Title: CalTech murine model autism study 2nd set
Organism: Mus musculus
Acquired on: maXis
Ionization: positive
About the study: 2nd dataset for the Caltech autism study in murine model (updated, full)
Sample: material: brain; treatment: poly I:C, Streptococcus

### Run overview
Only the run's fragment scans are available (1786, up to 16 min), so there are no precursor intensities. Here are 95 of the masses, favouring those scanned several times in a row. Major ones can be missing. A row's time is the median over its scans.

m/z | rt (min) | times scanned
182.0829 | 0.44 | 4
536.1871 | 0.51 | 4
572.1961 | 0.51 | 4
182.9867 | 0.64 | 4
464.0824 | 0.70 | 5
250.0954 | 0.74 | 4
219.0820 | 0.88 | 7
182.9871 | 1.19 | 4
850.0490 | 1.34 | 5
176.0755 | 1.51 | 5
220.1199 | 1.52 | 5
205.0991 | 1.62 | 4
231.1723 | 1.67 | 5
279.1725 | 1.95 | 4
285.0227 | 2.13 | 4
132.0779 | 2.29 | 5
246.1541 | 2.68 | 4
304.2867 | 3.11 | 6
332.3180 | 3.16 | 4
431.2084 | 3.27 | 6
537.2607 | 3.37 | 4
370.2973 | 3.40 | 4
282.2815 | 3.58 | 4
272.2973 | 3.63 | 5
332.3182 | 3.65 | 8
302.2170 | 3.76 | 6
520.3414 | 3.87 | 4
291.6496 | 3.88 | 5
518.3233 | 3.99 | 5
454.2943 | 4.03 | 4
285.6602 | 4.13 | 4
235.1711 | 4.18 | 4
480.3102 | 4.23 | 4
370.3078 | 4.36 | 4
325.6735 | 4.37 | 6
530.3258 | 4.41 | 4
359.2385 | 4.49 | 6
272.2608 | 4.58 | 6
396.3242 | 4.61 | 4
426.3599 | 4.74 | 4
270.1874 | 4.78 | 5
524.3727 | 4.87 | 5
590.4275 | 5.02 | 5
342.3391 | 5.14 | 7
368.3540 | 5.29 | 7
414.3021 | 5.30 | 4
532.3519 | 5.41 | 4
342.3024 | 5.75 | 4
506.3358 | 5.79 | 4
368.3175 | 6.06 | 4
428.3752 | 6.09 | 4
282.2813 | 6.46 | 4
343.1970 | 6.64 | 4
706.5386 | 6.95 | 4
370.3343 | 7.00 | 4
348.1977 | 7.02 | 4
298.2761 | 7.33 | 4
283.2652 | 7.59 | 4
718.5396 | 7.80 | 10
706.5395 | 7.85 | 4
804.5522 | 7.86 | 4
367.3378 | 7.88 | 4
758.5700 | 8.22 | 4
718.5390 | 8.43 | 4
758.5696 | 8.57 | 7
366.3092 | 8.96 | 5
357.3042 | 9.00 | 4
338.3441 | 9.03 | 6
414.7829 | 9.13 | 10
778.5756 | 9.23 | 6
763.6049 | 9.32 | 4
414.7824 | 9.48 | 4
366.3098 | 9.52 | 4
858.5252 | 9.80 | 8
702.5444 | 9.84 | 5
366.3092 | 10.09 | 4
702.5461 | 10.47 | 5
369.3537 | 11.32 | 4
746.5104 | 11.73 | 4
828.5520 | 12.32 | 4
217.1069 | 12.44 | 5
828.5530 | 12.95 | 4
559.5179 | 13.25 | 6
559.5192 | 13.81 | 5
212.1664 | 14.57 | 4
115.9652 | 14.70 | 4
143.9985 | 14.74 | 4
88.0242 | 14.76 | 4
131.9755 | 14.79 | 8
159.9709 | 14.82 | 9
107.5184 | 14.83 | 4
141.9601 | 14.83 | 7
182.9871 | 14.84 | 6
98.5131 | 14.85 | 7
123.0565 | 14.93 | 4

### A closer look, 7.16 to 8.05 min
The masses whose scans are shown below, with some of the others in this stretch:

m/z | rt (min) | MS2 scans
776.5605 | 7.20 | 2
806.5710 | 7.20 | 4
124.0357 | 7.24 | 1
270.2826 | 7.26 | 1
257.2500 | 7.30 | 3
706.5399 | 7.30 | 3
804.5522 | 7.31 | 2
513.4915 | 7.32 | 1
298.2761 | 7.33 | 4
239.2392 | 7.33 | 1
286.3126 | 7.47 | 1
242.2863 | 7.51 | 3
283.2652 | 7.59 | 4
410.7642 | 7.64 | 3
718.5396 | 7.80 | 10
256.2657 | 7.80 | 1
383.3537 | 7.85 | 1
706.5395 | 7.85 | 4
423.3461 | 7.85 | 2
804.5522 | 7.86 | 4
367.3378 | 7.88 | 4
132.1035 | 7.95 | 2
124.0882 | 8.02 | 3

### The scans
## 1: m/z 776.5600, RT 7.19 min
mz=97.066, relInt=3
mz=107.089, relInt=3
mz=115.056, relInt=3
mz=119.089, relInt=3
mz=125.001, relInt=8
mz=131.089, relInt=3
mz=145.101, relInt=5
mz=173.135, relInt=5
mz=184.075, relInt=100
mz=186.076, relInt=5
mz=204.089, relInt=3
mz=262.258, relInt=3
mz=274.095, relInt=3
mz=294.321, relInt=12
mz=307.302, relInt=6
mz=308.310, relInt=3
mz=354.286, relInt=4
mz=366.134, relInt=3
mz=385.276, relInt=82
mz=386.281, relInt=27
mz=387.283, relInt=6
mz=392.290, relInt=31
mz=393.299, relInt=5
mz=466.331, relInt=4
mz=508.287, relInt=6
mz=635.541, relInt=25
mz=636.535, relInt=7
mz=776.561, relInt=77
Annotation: Ion formula C45H79NO7P+; adduct and structure open.
Peaks: 125.001 C2H6O4P+; 145.101 C11H13+; 173.135 C13H17+; 186.076 C8H12NO4+; 307.302 C21H39O+; 392.290 C20H43NO4P+; 393.299 C24H41O4+; 508.287 C27H43NO6P+; 776.561 C45H79NO7P+ precursor

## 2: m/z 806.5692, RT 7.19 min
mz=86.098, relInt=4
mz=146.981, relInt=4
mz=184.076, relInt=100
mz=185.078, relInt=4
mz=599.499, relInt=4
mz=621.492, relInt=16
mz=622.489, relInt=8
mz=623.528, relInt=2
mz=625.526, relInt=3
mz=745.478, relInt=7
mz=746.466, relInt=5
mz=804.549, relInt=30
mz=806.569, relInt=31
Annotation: Likely formula C46H80NO8P ([M+H]+, ion C46H81NO8P+). Class: Glycerophospholipids.

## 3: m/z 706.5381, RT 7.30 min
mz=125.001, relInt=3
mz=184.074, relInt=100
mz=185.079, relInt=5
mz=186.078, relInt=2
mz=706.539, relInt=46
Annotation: Lipid: PC 30:0 (C38H76NO8P, [M+H]+). Only the total of carbons and double bonds is known.
Peaks: 184.074 C5H15NO4P+; 706.539 C38H77NO8P+ precursor

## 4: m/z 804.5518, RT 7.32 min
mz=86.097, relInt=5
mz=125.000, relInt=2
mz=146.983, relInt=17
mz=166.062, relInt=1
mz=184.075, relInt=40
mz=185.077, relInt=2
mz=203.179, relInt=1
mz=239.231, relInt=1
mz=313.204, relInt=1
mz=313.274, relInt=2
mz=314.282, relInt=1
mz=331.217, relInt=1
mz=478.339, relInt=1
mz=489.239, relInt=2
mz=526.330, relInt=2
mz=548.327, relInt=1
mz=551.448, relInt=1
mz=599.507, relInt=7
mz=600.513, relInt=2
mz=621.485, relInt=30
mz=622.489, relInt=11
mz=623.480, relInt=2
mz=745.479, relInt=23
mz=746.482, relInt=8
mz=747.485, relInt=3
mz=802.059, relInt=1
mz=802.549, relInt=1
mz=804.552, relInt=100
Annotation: Ion formula C44H80NNaO8P+; adduct and structure open.
Peaks: 86.097 C5H12N+; 313.274 C19H37O3+; 489.239 C25H39NaO6P+; 745.479 C41H71NaO8P+ (C3H9N lost); 804.552 C44H80NNaO8P+ precursor

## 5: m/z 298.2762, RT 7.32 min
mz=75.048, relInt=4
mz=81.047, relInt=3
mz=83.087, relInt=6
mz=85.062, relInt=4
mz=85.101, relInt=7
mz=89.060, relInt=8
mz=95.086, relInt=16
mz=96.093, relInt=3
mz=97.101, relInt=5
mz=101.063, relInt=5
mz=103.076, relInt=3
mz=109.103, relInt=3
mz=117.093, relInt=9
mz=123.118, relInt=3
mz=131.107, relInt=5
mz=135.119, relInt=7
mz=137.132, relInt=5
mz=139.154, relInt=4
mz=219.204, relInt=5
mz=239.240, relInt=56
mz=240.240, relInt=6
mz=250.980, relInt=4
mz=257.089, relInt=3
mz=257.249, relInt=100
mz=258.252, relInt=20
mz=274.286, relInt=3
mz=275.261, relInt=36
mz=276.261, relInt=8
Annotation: Ion formula C18H36NO2+; adduct and structure open.
Peaks: 83.087 C6H11+; 85.101 C6H13+; 95.086 C7H11+; 97.101 C7H13+; 117.093 C6H13O2+; 131.107 C7H15O2+; 135.119 C10H15+; 137.132 C10H17+; 239.240 C16H31O+ (C2H5NO lost); 257.249 C16H33O2+ (C2H3N lost)

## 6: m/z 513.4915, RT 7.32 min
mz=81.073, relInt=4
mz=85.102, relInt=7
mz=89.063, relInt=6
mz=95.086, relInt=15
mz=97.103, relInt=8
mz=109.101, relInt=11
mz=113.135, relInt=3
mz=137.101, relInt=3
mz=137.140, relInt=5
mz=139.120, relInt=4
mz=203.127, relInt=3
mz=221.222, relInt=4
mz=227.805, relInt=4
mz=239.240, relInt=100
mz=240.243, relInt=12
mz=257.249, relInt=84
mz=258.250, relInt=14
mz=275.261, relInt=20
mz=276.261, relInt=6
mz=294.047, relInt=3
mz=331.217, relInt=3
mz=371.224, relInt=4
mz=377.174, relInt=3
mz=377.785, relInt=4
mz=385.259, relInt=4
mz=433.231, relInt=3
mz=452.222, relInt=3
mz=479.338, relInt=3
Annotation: Ion formula C32H65O4+; adduct and structure open.
Peaks: 85.102 C6H13+; 95.086 C7H11+; 97.103 C7H13+; 109.101 C8H13+; 239.240 C16H31O+; 257.249 C16H33O2+; 275.261 C16H35O3+

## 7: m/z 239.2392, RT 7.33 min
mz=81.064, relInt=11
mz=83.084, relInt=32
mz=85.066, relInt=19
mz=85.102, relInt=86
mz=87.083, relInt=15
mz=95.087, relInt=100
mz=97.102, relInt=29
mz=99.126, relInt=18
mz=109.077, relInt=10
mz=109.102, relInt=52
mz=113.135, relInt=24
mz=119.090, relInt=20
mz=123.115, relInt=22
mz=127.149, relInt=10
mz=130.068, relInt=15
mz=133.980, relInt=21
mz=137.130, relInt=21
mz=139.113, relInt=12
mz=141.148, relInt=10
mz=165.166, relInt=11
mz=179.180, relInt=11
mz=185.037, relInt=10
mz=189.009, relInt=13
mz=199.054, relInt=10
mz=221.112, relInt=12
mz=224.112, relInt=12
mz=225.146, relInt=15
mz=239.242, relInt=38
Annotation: Likely formula C16H30O ([M+H]+, ion C16H31O+). This scan alone may not settle the call.
Peaks: 83.084 C6H11+; 85.066 C5H9O+; 85.102 C6H13+; 95.087 C7H11+; 97.102 C7H13+; 109.102 C8H13+; 113.135 C8H17+; 127.149 C9H19+; 139.113 C9H15O+; 165.166 C12H21+ (C4H10O lost); 179.180 C13H23+ (C3H8O lost)

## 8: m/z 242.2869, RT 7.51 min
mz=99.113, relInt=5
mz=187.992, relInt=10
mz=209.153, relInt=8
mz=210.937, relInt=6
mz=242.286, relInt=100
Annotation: Tentative composition C16H36N+. This scan alone may not settle the call.

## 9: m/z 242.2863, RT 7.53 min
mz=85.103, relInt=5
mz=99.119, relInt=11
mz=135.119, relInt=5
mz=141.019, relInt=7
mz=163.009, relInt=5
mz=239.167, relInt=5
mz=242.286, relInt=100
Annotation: Tentative composition C16H36N+.

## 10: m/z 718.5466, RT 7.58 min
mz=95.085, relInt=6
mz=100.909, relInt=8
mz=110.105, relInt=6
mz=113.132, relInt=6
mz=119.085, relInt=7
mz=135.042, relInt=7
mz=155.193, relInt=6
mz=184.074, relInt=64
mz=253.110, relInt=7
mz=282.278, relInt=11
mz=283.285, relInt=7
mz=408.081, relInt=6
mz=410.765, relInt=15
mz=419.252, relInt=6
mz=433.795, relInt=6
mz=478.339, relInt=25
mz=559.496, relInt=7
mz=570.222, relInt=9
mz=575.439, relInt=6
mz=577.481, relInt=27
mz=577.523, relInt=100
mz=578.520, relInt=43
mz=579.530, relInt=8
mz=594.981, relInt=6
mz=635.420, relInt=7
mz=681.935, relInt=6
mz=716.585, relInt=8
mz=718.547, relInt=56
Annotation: Tentative composition C39H77NO8P+.
Peaks: 95.085 C7H11+; 113.132 C8H17+; 119.085 C9H11+; 184.074 C5H15NO4P+; 253.110 C13H17O5+; 282.278 C18H36NO+; 577.523 C37H69O4+; 578.520 C36H68NO4+; 718.547 C39H77NO8P+ precursor

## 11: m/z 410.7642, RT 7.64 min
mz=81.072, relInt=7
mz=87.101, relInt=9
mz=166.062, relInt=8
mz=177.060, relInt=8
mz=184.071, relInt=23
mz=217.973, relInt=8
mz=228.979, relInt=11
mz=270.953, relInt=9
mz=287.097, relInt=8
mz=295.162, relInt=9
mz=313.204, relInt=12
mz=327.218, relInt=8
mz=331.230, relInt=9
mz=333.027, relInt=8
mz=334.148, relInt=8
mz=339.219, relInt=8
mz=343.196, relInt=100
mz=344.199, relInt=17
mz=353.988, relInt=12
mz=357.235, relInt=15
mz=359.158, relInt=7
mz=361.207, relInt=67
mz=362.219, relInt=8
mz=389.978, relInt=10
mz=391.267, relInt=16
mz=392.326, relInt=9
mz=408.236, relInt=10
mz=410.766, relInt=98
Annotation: Small ions: 81.072 C6H9+.

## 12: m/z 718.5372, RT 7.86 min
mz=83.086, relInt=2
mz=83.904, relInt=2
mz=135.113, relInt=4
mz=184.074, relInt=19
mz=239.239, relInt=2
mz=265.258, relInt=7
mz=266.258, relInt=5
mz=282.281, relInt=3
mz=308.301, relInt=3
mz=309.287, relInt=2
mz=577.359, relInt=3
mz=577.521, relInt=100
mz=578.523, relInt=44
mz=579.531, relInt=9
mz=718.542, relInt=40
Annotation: Ion formula C39H77NO8P+; adduct and structure open. Class: Glycerophospholipids.
Peaks: 184.074 C5H15NO4P+; 577.521 C37H69O4+; 718.542 C39H77NO8P+ precursor

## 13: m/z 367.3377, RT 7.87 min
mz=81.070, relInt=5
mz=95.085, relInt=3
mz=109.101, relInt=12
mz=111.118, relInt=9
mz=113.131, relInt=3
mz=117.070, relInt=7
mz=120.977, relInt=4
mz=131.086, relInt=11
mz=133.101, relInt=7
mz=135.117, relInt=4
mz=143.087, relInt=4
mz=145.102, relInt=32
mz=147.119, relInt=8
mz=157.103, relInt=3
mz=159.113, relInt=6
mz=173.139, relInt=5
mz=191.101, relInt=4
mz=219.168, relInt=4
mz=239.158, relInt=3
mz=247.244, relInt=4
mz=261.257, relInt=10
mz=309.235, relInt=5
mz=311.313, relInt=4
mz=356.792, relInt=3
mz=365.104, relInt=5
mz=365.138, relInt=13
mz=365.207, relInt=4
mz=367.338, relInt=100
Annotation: Tentative composition C27H43+.
Peaks: 81.070 C6H9+; 95.085 C7H11+; 109.101 C8H13+; 111.118 C8H15+; 113.131 C8H17+; 117.070 C9H9+; 131.086 C10H11+; 133.101 C10H13+; 135.117 C10H15+; 143.087 C11H11+; 145.102 C11H13+; 147.119 C11H15+; 157.103 C12H13+; 247.244 C18H31+; 261.257 C19H33+; 367.338 C27H43+ precursor

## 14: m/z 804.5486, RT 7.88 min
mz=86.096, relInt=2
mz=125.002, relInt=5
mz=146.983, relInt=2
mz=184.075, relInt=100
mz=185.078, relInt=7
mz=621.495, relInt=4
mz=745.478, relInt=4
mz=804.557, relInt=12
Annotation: Lipid PC 38:7 (C46H78NO8P, [M+H]+); chains and positions are not fixed.
Peaks: 125.002 C2H6O4P+

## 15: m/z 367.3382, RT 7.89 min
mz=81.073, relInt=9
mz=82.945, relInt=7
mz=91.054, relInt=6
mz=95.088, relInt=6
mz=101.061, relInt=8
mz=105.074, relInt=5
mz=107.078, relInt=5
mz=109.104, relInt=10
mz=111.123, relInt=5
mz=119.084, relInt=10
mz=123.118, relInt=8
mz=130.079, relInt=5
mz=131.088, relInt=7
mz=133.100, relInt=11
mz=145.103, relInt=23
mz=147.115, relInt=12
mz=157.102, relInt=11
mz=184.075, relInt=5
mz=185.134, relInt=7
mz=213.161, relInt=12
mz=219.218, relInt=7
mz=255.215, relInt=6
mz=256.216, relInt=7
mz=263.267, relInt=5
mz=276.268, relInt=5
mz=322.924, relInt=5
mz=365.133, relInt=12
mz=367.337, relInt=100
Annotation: Tentative composition C27H43+.

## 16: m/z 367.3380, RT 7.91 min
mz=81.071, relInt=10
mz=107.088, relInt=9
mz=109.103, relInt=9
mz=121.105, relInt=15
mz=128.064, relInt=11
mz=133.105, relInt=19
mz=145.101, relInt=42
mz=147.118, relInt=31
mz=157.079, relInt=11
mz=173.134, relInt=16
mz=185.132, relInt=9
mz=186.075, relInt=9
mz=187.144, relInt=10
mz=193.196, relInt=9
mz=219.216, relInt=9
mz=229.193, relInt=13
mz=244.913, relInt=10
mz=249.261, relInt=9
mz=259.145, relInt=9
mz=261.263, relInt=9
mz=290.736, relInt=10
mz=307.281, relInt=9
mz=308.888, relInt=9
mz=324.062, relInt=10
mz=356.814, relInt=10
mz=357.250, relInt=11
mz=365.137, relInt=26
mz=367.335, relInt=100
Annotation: Tentative composition C27H43+. This scan alone may not settle the call.

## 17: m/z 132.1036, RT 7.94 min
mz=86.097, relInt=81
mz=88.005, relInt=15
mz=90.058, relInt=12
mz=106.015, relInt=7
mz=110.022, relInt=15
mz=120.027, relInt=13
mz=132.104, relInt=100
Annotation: Likely formula C6H13NO2 ([M+H]+, ion C6H14NO2+).
Peaks: 86.097 C5H12N+ (CH2O2 lost); 132.104 C6H14NO2+ precursor
Chance of each structure for C6H13NO2 [M+H]+: Isoleucine, CCC(C)C(N)C(=O)O 0.15; Leucine, CC(C)CC(N)C(=O)O 0.03; other 0.82

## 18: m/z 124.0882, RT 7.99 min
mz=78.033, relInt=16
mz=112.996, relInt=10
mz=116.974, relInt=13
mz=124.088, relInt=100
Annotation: Tentative composition C6H10N3+. This scan alone may not settle the call.

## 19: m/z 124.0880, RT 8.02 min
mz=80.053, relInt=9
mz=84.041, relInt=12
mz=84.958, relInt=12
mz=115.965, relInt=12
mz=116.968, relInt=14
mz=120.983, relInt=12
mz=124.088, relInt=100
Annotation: Tentative composition C6H10N3+. This scan alone may not settle the call.

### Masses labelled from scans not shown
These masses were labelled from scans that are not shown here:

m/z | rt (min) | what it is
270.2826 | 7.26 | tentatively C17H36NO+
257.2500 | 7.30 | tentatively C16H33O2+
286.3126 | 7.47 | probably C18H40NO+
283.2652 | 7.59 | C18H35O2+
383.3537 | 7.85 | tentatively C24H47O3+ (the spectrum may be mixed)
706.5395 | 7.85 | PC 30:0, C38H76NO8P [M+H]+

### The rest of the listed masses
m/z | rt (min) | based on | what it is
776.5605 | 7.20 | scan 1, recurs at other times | C45H79NO7P+ (perhaps background, or a peak's tail)
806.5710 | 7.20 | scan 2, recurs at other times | probably C46H80NO8P [M+H]+ (perhaps background, or a peak's tail)
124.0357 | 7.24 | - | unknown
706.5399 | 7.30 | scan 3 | PC 30:0, C38H76NO8P [M+H]+
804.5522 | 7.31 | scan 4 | C44H80NNaO8P+
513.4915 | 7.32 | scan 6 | C32H65O4+
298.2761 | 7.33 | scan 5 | C18H36NO2+
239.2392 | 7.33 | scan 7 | probably C16H30O [M+H]+
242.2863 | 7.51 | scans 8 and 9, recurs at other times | tentatively C16H36N+ (perhaps background, or a peak's tail)
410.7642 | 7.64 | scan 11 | unknown
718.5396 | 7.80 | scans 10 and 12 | tentatively C39H77NO8P+
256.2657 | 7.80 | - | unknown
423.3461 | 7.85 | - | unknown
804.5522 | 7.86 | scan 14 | PC 38:7, C46H78NO8P [M+H]+
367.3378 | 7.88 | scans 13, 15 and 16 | tentatively C27H43+
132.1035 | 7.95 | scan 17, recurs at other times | probably C6H13NO2 [M+H]+ (perhaps background, or a peak's tail)
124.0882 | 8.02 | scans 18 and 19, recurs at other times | tentatively C6H10N3+ (perhaps background, or a peak's tail)